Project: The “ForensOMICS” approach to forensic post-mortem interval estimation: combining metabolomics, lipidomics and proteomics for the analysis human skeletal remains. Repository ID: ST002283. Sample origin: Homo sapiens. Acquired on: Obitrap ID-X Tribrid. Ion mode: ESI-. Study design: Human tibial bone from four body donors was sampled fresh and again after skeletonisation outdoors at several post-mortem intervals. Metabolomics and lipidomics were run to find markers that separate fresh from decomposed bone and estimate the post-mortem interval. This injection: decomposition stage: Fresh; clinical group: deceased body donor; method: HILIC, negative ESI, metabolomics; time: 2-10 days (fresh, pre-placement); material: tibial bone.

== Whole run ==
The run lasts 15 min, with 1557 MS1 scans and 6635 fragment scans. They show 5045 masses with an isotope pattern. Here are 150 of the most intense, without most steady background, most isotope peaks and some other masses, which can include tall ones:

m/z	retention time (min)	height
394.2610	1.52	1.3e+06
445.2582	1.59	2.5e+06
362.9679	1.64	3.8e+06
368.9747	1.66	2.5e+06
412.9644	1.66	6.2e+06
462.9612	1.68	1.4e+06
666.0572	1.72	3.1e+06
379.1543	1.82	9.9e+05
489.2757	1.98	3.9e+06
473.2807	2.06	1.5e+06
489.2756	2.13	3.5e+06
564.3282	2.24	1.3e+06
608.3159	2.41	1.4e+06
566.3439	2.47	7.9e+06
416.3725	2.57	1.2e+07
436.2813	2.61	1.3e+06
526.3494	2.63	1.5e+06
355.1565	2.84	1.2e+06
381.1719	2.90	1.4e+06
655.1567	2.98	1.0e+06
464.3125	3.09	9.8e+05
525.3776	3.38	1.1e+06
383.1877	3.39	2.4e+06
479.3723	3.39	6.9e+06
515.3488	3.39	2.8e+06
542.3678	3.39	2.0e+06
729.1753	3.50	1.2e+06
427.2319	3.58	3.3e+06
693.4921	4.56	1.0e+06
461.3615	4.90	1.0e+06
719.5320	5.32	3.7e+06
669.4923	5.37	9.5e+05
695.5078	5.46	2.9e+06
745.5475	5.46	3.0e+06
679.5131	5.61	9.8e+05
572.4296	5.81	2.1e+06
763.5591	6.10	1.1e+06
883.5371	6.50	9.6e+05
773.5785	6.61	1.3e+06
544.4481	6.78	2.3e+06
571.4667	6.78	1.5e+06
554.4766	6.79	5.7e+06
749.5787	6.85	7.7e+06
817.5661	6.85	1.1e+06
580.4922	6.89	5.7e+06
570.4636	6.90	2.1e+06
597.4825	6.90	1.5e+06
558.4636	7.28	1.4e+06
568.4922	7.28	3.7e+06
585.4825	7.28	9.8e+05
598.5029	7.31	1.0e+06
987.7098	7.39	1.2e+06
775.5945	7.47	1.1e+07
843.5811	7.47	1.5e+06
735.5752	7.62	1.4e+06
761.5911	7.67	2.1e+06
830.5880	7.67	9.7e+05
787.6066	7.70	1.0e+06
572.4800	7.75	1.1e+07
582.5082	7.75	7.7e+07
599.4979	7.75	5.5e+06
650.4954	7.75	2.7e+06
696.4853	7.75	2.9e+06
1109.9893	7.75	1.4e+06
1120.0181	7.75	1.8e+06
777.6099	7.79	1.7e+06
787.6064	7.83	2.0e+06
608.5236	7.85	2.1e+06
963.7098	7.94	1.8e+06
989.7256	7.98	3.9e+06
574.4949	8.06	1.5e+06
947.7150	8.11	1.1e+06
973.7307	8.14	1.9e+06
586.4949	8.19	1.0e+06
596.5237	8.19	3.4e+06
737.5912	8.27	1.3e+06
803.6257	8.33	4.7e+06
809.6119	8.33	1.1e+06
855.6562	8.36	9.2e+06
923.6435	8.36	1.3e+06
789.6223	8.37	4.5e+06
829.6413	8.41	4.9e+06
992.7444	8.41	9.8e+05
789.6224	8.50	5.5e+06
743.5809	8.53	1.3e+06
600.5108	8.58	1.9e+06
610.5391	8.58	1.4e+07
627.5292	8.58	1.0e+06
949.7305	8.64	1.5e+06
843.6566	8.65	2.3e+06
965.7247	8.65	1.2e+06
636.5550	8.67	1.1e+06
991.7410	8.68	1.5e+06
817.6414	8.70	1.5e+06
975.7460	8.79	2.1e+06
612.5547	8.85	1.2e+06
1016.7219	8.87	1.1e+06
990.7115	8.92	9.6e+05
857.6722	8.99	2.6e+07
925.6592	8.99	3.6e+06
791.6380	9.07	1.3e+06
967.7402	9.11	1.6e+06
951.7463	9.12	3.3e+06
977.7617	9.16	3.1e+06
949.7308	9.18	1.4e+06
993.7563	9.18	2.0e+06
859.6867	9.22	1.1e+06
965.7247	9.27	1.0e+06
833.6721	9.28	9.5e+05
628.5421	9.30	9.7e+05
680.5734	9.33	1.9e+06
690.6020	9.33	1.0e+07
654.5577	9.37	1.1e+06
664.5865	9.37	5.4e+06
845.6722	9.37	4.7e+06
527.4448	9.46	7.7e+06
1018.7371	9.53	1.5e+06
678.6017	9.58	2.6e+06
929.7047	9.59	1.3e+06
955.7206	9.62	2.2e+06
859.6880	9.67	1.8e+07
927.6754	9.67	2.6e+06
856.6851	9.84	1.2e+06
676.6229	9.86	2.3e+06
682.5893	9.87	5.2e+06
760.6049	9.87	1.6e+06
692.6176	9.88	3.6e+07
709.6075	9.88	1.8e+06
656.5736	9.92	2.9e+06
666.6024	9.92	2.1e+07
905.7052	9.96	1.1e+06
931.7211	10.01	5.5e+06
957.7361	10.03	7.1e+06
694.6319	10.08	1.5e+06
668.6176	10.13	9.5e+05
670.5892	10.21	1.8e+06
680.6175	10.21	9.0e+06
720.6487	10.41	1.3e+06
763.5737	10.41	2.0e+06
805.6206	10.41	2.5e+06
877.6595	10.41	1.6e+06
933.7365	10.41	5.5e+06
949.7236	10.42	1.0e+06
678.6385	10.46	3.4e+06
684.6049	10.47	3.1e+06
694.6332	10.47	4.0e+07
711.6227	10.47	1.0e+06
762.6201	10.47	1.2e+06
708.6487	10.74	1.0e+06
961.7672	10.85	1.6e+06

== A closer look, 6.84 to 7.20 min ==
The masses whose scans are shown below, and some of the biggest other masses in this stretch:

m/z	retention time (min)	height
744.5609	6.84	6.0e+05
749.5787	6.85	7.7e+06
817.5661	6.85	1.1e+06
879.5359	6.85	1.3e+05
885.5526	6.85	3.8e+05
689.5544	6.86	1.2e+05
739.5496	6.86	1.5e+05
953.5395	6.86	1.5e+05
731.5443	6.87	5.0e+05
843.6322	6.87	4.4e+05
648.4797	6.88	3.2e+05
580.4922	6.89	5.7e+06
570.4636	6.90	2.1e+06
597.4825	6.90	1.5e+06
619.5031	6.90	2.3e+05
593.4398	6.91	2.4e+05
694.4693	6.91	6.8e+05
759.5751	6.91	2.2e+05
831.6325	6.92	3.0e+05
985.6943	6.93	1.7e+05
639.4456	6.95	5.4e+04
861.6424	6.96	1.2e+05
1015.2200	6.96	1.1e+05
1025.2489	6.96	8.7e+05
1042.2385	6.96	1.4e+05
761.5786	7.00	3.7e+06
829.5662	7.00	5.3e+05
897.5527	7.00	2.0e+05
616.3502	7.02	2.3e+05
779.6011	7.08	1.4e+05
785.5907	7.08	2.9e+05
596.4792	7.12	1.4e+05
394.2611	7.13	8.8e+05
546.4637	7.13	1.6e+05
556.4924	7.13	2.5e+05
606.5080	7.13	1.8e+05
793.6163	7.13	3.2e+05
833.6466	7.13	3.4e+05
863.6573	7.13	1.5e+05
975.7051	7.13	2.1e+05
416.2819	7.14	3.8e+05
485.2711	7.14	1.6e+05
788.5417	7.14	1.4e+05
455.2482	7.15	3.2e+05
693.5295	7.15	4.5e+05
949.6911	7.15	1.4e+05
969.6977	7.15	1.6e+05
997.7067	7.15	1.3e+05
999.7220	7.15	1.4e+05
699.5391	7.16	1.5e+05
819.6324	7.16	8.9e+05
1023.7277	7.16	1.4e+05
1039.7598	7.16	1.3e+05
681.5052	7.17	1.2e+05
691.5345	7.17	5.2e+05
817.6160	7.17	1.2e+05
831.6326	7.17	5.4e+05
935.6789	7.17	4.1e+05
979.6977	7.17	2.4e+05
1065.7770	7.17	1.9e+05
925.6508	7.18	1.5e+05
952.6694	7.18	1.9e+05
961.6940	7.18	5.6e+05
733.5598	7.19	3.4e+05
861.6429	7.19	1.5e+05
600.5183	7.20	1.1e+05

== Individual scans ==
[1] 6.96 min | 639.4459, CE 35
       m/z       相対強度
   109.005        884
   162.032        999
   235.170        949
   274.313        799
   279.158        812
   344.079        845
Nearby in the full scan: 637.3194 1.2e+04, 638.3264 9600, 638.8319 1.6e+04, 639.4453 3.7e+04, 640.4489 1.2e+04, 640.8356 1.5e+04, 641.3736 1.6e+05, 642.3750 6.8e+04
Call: Ion formula probably C36H63O9-. This scan alone may not settle the call. Estimated probability 0.79.
Peak assignments:
- 235.170 C15H23O2-
- 279.158 C16H23O4-

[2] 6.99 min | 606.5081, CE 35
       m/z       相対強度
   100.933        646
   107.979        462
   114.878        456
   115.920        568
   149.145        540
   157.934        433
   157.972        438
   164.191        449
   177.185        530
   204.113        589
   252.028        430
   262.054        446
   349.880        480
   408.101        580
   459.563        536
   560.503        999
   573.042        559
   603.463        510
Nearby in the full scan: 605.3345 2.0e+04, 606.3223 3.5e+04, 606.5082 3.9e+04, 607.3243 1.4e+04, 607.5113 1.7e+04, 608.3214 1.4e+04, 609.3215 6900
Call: Ion formula probably C37H68NO5-. Much of the strong signal is not assigned to this ion.

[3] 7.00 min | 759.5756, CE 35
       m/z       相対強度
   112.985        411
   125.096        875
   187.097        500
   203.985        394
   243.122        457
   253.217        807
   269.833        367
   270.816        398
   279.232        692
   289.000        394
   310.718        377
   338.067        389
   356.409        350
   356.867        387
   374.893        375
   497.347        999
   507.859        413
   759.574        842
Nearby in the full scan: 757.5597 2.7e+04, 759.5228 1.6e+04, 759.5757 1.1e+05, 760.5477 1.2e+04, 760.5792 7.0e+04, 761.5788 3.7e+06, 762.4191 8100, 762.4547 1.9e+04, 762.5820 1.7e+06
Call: Ion formula probably C46H79O8-. This scan alone may not settle the call.

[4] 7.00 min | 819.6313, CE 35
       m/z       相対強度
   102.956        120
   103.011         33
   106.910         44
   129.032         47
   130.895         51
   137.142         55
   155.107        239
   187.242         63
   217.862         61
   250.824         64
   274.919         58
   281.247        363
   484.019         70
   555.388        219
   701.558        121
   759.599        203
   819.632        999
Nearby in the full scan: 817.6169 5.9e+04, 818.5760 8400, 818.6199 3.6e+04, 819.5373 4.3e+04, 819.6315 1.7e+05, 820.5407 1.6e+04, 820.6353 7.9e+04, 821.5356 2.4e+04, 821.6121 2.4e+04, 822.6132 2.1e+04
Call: Ion formula probably C49H87O9-.
Peak assignments:
- 155.107 C9H15O2-
- 281.247 C18H33O2-
- 555.388 C31H55O8-
- 701.558 C40H77O9-
- 819.632 precursor

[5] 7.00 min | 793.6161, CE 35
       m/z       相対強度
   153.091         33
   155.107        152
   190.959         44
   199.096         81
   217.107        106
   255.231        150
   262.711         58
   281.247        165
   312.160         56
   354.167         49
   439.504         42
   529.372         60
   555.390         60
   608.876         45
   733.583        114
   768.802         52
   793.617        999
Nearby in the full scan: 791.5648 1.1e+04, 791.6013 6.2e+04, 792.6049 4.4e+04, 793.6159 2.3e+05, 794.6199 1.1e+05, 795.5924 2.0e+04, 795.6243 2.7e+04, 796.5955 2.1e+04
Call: Ion formula probably C47H85O9-.
Peak assignments:
- 153.091 C9H13O2-
- 155.107 C9H15O2-
- 199.096 C10H15O4-
- 217.107 C10H17O5-
- 255.231 C16H31O2-
- 281.247 C18H33O2-
- 529.372 C29H53O8-
- 555.390 C31H55O8-
- 793.617 precursor

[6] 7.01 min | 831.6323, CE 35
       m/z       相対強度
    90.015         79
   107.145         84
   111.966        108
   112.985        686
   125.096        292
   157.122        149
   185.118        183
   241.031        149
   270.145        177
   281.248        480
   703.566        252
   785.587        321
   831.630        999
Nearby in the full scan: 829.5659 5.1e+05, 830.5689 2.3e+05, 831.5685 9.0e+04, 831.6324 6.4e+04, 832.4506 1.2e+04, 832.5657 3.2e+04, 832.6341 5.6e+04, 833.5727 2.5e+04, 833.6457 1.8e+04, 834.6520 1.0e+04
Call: Ion formula C50H87O9-; adduct and structure open. Estimated probability 0.95. Class: Glycerolipids. This scan alone may not settle the call. The spectrum may be mixed.
Peak assignments:
- 125.096 C8H13O-
- 157.122 C9H17O2-
- 185.118 C10H17O3-
- 281.248 C18H33O2-
- 785.587 C48H81O8- (C2H6O lost)
- 831.630 precursor

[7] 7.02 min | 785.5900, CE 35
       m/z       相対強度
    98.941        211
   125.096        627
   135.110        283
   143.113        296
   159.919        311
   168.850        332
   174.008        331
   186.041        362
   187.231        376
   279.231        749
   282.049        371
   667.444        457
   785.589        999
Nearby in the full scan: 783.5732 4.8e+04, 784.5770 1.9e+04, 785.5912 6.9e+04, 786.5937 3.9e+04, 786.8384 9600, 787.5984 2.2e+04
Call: Ion formula C48H81O8-; adduct and structure open. This scan alone may not settle the call. Much of the strong signal is not assigned to this ion.

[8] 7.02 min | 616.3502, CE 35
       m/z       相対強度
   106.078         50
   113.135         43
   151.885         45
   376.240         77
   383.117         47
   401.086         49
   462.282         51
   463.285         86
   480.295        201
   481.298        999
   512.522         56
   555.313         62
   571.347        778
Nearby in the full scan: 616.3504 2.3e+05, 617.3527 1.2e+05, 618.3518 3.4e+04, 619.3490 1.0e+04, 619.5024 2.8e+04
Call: Ranked ion formulas (unconfirmed): C34H50NO9- 0.19. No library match.

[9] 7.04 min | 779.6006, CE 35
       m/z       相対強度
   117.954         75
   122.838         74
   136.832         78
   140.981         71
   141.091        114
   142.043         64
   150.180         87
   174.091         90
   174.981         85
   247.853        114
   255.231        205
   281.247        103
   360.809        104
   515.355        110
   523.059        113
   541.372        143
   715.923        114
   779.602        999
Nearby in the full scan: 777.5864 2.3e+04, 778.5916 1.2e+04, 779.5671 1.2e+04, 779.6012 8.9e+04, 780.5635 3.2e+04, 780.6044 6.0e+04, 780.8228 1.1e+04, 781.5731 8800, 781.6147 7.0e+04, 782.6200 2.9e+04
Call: Ion formula C46H83O9-; adduct and structure open. This scan alone may not settle the call.

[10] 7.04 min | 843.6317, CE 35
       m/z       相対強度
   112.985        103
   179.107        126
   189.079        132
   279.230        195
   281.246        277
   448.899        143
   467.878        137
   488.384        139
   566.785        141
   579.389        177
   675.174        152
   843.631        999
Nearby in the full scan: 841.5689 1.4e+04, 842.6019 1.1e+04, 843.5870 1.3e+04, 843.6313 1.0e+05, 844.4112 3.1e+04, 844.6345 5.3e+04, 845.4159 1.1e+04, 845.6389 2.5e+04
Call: Ion formula probably C51H87O9-.
Peak assignments:
- 179.107 C11H15O2-
- 279.230 C18H31O2-
- 281.246 C18H33O2-
- 579.389 C33H55O8-
- 843.631 precursor

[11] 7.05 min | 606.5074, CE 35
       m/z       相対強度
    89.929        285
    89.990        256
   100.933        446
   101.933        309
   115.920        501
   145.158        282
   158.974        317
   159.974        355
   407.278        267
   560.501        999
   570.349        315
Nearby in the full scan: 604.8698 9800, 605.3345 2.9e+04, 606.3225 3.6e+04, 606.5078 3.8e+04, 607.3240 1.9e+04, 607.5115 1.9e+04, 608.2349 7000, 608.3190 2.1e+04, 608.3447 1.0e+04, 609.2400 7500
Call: Ion formula probably C37H68NO5-. Much of the strong signal is not assigned to this ion.

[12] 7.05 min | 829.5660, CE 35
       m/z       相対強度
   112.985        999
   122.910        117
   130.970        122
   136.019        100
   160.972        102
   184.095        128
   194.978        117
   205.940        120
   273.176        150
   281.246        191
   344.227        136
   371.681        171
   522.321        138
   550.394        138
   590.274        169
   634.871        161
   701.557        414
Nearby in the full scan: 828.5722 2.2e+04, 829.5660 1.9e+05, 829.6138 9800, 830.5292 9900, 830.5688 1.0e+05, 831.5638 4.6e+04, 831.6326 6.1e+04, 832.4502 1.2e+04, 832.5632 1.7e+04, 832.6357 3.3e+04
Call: Ion formula probably C42H83N2NaO10P-. This ion alone may not settle the call. Estimated probability 0.71.
Peak assignments:
- 112.985 C2H2NaO4-
- 184.095 C7H15NNaO3-

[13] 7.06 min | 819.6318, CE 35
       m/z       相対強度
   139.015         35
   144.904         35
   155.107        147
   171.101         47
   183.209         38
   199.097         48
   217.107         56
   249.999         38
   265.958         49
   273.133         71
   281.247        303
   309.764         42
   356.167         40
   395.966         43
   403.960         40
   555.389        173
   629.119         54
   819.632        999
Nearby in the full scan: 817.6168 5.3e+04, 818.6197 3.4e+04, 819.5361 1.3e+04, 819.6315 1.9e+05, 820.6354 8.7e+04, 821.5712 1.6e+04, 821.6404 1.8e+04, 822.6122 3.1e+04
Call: Ion formula probably C49H87O9-.
Peak assignments:
- 155.107 C9H15O2-
- 171.101 C9H15O3-
- 199.097 C10H15O4-
- 217.107 C10H17O5-
- 273.133 C13H21O6-
- 281.247 C18H33O2-
- 555.389 C31H55O8-
- 819.632 precursor

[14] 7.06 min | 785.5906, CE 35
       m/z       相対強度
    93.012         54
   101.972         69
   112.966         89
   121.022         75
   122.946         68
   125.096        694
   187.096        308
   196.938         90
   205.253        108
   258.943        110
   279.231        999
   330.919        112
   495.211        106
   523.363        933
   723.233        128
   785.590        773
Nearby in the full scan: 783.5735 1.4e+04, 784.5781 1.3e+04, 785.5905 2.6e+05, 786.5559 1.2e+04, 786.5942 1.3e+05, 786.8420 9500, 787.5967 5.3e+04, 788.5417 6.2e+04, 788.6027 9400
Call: Ion formula probably C48H81O8-.
Peak assignments:
- 125.096 C8H13O-
- 187.096 C9H15O4-
- 279.231 C18H31O2-
- 523.363 C30H51O7-
- 785.590 precursor

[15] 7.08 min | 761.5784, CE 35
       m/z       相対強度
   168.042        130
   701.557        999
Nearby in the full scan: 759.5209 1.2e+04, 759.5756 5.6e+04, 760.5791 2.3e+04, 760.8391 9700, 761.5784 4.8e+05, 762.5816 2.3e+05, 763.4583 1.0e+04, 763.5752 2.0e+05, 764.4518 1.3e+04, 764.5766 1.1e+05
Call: Likely the lipid PE-Cer 37:1;O2 (C39H79N2O6P, [M+CH3COO]-). Estimated probability 0.71.
Peak assignments:
- 168.042 C4H11NO4P-
- 701.557 C39H78N2O6P- (C2H4O2 lost)

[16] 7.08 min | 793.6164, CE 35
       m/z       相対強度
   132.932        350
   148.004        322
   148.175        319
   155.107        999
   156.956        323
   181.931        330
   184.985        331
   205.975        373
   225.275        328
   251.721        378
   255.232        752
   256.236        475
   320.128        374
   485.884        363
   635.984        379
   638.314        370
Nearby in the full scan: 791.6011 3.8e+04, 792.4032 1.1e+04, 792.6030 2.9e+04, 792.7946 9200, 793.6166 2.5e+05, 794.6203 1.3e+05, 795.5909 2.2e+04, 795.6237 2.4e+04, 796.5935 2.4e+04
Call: Ion formula C47H85O9-; adduct and structure open. This scan alone may not settle the call. Much of the strong signal is not assigned to this ion.

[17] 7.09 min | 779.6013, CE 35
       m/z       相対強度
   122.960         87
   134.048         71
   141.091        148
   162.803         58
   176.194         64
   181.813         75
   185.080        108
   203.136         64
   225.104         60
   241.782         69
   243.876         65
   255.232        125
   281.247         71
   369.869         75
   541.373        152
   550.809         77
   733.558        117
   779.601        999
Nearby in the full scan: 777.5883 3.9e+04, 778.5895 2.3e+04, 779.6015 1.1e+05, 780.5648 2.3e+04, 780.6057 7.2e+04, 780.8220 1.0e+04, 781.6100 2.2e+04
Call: Ion formula C46H83O9-; adduct and structure open. This scan alone may not settle the call.

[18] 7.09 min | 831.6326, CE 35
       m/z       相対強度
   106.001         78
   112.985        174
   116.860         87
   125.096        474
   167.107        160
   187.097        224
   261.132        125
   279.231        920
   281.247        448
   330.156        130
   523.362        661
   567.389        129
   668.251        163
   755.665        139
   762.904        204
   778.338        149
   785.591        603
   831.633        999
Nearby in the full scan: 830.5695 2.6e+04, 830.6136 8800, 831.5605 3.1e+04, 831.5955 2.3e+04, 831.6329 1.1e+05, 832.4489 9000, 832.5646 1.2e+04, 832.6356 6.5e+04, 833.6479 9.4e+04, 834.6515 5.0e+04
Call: Ion formula probably C50H87O9-.
Peak assignments:
- 125.096 C8H13O-
- 167.107 C10H15O2-
- 187.097 C9H15O4-
- 261.132 C12H21O6-
- 279.231 C18H31O2-
- 281.247 C18H33O2-
- 523.362 C30H51O7-
- 567.389 C32H55O8-
- 785.591 C48H81O8- (C2H6O lost)
- 831.633 precursor

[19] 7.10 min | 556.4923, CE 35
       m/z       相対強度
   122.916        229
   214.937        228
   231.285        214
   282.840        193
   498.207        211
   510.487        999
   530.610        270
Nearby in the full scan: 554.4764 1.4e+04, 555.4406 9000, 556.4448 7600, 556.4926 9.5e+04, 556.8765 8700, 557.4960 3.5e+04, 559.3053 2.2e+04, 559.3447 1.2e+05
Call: Ion formula probably C33H66NO5-. Much of the strong signal is not assigned to this ion.

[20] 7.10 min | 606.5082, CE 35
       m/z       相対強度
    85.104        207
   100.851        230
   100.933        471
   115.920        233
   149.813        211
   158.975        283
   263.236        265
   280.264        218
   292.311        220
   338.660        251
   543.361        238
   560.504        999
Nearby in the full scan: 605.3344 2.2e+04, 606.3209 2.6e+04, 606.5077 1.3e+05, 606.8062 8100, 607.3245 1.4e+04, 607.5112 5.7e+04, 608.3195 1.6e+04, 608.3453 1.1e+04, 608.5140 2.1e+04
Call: Ion formula probably C37H68NO5-. Much of the strong signal is not assigned to this ion.

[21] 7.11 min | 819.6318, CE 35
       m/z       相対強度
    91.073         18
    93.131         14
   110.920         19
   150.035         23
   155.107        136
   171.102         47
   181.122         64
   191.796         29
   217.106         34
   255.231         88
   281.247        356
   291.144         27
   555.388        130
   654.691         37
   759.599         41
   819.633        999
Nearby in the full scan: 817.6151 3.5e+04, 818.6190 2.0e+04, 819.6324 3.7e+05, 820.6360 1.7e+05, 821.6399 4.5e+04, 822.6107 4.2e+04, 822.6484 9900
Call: Ion formula probably C49H87O9-.
Peak assignments:
- 155.107 C9H15O2-
- 171.102 C9H15O3-
- 181.122 C11H17O2-
- 217.106 C10H17O5-
- 255.231 C16H31O2-
- 281.247 C18H33O2-
- 291.144 C13H23O7-
- 555.388 C31H55O8-
- 819.633 precursor

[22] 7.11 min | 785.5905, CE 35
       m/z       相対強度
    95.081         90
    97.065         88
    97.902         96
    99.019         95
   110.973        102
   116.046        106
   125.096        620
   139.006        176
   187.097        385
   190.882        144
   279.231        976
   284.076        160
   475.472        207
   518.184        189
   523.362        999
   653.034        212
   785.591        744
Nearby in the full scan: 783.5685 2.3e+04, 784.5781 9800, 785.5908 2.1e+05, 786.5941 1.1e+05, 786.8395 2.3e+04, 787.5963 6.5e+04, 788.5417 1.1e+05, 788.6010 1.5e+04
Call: Ion formula probably C48H81O8-.
Peak assignments:
- 97.065 C6H9O-
- 125.096 C8H13O-
- 187.097 C9H15O4-
- 279.231 C18H31O2-
- 523.362 C30H51O7-
- 785.591 precursor

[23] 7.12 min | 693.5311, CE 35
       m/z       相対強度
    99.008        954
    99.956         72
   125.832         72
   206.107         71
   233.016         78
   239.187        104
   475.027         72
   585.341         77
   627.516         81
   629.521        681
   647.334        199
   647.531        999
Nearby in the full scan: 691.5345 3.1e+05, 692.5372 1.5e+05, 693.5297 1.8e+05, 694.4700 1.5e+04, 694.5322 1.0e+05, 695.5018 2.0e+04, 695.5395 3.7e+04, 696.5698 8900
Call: Ranked ion formulas (unconfirmed): C40H74N2O5P- 0.12. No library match.

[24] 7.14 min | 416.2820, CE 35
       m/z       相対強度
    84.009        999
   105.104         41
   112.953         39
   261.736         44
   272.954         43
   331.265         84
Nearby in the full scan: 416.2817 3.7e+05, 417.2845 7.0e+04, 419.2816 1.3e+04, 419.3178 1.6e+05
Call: Ranked ion formulas (unconfirmed): C25H38NO4- 0.26. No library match.

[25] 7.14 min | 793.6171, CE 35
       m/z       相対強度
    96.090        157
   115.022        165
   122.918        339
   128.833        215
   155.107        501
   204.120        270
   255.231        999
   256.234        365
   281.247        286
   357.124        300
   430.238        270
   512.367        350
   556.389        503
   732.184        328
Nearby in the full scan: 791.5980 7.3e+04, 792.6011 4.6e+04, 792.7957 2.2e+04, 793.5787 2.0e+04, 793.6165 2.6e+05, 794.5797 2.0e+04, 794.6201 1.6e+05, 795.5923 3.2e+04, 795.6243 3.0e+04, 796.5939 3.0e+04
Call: Ion formula C47H85O9-; adduct and structure open. This scan alone may not settle the call. Much of the strong signal is not assigned to this ion.

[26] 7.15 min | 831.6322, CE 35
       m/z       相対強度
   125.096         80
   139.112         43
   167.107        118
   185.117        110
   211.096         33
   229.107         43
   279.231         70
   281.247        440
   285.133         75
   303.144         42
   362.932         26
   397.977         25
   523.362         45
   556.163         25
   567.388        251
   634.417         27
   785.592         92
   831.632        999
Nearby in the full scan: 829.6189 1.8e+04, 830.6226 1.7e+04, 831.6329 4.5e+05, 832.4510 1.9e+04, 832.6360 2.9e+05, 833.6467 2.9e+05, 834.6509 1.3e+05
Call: Ion formula probably C50H87O9-.
Peak assignments:
- 125.096 C8H13O-
- 139.112 C9H15O-
- 167.107 C10H15O2-
- 185.117 C10H17O3-
- 211.096 C11H15O4-
- 229.107 C11H17O5-
- 279.231 C18H31O2-
- 281.247 C18H33O2-
- 285.133 C14H21O6-
- 303.144 C14H23O7-
- 523.362 C30H51O7-
- 567.388 C32H55O8-
- 785.592 C48H81O8- (C2H6O lost)
- 831.632 precursor

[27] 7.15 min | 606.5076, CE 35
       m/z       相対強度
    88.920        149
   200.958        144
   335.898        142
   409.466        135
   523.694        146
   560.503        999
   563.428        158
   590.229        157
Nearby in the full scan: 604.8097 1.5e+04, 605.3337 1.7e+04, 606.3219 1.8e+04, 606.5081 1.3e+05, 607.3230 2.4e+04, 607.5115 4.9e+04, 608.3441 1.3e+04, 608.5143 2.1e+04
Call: Ion formula probably C37H68NO5-. Estimated probability 0.75.
Peak assignments:
- 560.503 C36H66NO3- (CH2O2 lost)

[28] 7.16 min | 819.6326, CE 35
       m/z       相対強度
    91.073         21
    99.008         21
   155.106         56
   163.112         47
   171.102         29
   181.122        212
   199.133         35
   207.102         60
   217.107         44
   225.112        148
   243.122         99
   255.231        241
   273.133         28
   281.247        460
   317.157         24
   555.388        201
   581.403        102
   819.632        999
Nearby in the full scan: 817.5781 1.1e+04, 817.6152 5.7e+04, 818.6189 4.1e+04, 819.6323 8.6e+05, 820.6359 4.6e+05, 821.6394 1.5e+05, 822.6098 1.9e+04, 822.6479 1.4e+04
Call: Ion formula probably C49H87O9-.
Peak assignments:
- 99.008 C4H3O3-
- 155.106 C9H15O2-
- 163.112 C11H15O-
- 171.102 C9H15O3-
- 181.122 C11H17O2-
- 199.133 C11H19O3-
- 207.102 C12H15O3-
- 217.107 C10H17O5-
- 225.112 C12H17O4-
- 243.122 C12H19O5-
- 255.231 C16H31O2-
- 273.133 C13H21O6-
- 281.247 C18H33O2-
- 317.157 C15H25O7-
- 555.388 C31H55O8-
- 581.403 C33H57O8-
- 819.632 precursor

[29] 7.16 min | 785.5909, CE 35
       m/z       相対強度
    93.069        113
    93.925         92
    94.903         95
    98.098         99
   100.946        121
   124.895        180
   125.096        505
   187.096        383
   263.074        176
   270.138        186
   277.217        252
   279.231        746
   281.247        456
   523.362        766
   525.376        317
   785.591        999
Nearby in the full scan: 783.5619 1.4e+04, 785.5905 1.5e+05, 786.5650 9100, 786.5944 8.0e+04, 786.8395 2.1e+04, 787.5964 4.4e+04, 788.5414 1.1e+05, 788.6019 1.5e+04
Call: Ion formula probably C48H81O8-.
Peak assignments:
- 93.069 C7H9-
- 125.096 C8H13O-
- 187.096 C9H15O4-
- 277.217 C18H29O2-
- 279.231 C18H31O2-
- 281.247 C18H33O2-
- 523.362 C30H51O7-
- 525.376 C30H53O7-
- 785.591 precursor

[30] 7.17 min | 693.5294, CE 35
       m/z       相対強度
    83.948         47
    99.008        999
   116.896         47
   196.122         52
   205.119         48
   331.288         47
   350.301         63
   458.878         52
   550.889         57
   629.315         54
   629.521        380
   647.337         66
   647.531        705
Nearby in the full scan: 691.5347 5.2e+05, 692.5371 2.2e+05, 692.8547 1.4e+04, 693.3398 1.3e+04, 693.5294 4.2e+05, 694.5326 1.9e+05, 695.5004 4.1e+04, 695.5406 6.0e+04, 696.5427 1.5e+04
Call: Ion formula C41H73O8-; adduct and structure open. This scan alone may not settle the call.

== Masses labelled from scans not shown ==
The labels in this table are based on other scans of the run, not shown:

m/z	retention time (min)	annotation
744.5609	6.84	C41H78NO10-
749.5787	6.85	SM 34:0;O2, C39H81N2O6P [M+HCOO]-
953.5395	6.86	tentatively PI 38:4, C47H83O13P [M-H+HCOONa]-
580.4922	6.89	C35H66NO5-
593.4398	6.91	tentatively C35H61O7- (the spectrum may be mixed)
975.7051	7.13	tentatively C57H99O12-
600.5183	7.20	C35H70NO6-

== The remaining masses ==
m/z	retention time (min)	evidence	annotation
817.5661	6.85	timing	probably [M+HCOO+HCOONa]- of the molecule that gives 749.5787 (SM 34:0;O2)
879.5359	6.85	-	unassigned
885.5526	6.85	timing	probably [M-H]- of the molecule that gives 953.5395 (tentatively PI 38:4)
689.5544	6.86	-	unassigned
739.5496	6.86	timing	probably [M+Cl]- of the molecule that gives 749.5787 (SM 34:0;O2)
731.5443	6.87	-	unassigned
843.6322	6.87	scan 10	tentatively C51H87O9-
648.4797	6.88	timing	probably [M+HCOO+HCOONa]- of the molecule that gives 580.4922 (C34H65NO3)
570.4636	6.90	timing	probably [M+Cl]- of the molecule that gives 580.4922 (C34H65NO3)
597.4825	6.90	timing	probably [M+NO3]- of the molecule that gives 580.4922 (C34H65NO3)
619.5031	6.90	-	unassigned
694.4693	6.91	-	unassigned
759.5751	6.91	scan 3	tentatively C46H79O8-
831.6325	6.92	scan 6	probably C50H87O9- (the spectrum may be mixed)
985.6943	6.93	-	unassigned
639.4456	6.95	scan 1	tentatively C36H63O9-
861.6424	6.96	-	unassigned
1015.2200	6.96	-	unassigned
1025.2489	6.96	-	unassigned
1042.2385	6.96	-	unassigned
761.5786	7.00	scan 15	likely PE-Cer 37:1;O2, C39H79N2O6P [M+CH3COO]-
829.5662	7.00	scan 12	tentatively C42H83N2NaO10P-
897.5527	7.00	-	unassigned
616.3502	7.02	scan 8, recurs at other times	unassigned (perhaps background, or a peak's tail)
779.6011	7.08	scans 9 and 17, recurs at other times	probably C46H83O9- (perhaps background, or a peak's tail)
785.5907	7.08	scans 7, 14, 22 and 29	probably C48H81O8- (the spectrum may be mixed)
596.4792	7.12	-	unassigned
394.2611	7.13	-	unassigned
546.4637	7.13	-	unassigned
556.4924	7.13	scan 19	tentatively C33H66NO5- (the spectrum may be mixed)
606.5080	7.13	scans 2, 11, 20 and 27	tentatively C37H68NO5- (the spectrum may be mixed)
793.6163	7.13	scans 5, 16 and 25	tentatively C47H85O9-
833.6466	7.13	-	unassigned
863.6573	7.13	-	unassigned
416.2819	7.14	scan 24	unassigned
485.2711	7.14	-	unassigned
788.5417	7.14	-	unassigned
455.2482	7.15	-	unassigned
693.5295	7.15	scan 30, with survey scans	probably an isotope peak of 691.5345, and not the ion that its scan alone suggests
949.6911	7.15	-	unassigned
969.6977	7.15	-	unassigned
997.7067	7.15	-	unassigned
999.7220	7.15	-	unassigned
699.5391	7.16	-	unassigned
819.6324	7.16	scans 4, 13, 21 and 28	tentatively C49H87O9-
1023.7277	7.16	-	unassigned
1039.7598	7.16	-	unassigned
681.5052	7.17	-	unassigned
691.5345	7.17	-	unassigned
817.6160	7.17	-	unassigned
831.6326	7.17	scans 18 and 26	tentatively C50H87O9-
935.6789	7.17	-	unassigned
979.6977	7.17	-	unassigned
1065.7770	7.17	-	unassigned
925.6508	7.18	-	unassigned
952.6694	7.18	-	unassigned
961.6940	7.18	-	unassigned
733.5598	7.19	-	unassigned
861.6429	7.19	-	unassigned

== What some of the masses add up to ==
- At 6.85 min, 3 masses probably come from one molecule, SM 34:0;O2 (C39H81N2O6P): 749.5787 [M+HCOO]-, 739.5496 [M+Cl]- and 817.5661 [M+HCOO+HCOONa]-.
- At 6.86 min, 2 masses probably come from one molecule, tentatively PI 38:4 (C47H83O13P): 953.5395 [M-H+HCOONa]- and 885.5526 [M-H]-.
- At 6.89 min, 4 masses probably come from one molecule, C34H65NO3: 580.4922 [M+HCOO]-, 570.4636 [M+Cl]-, 597.4825 [M+NO3]- and 648.4797 [M+HCOO+HCOONa]-.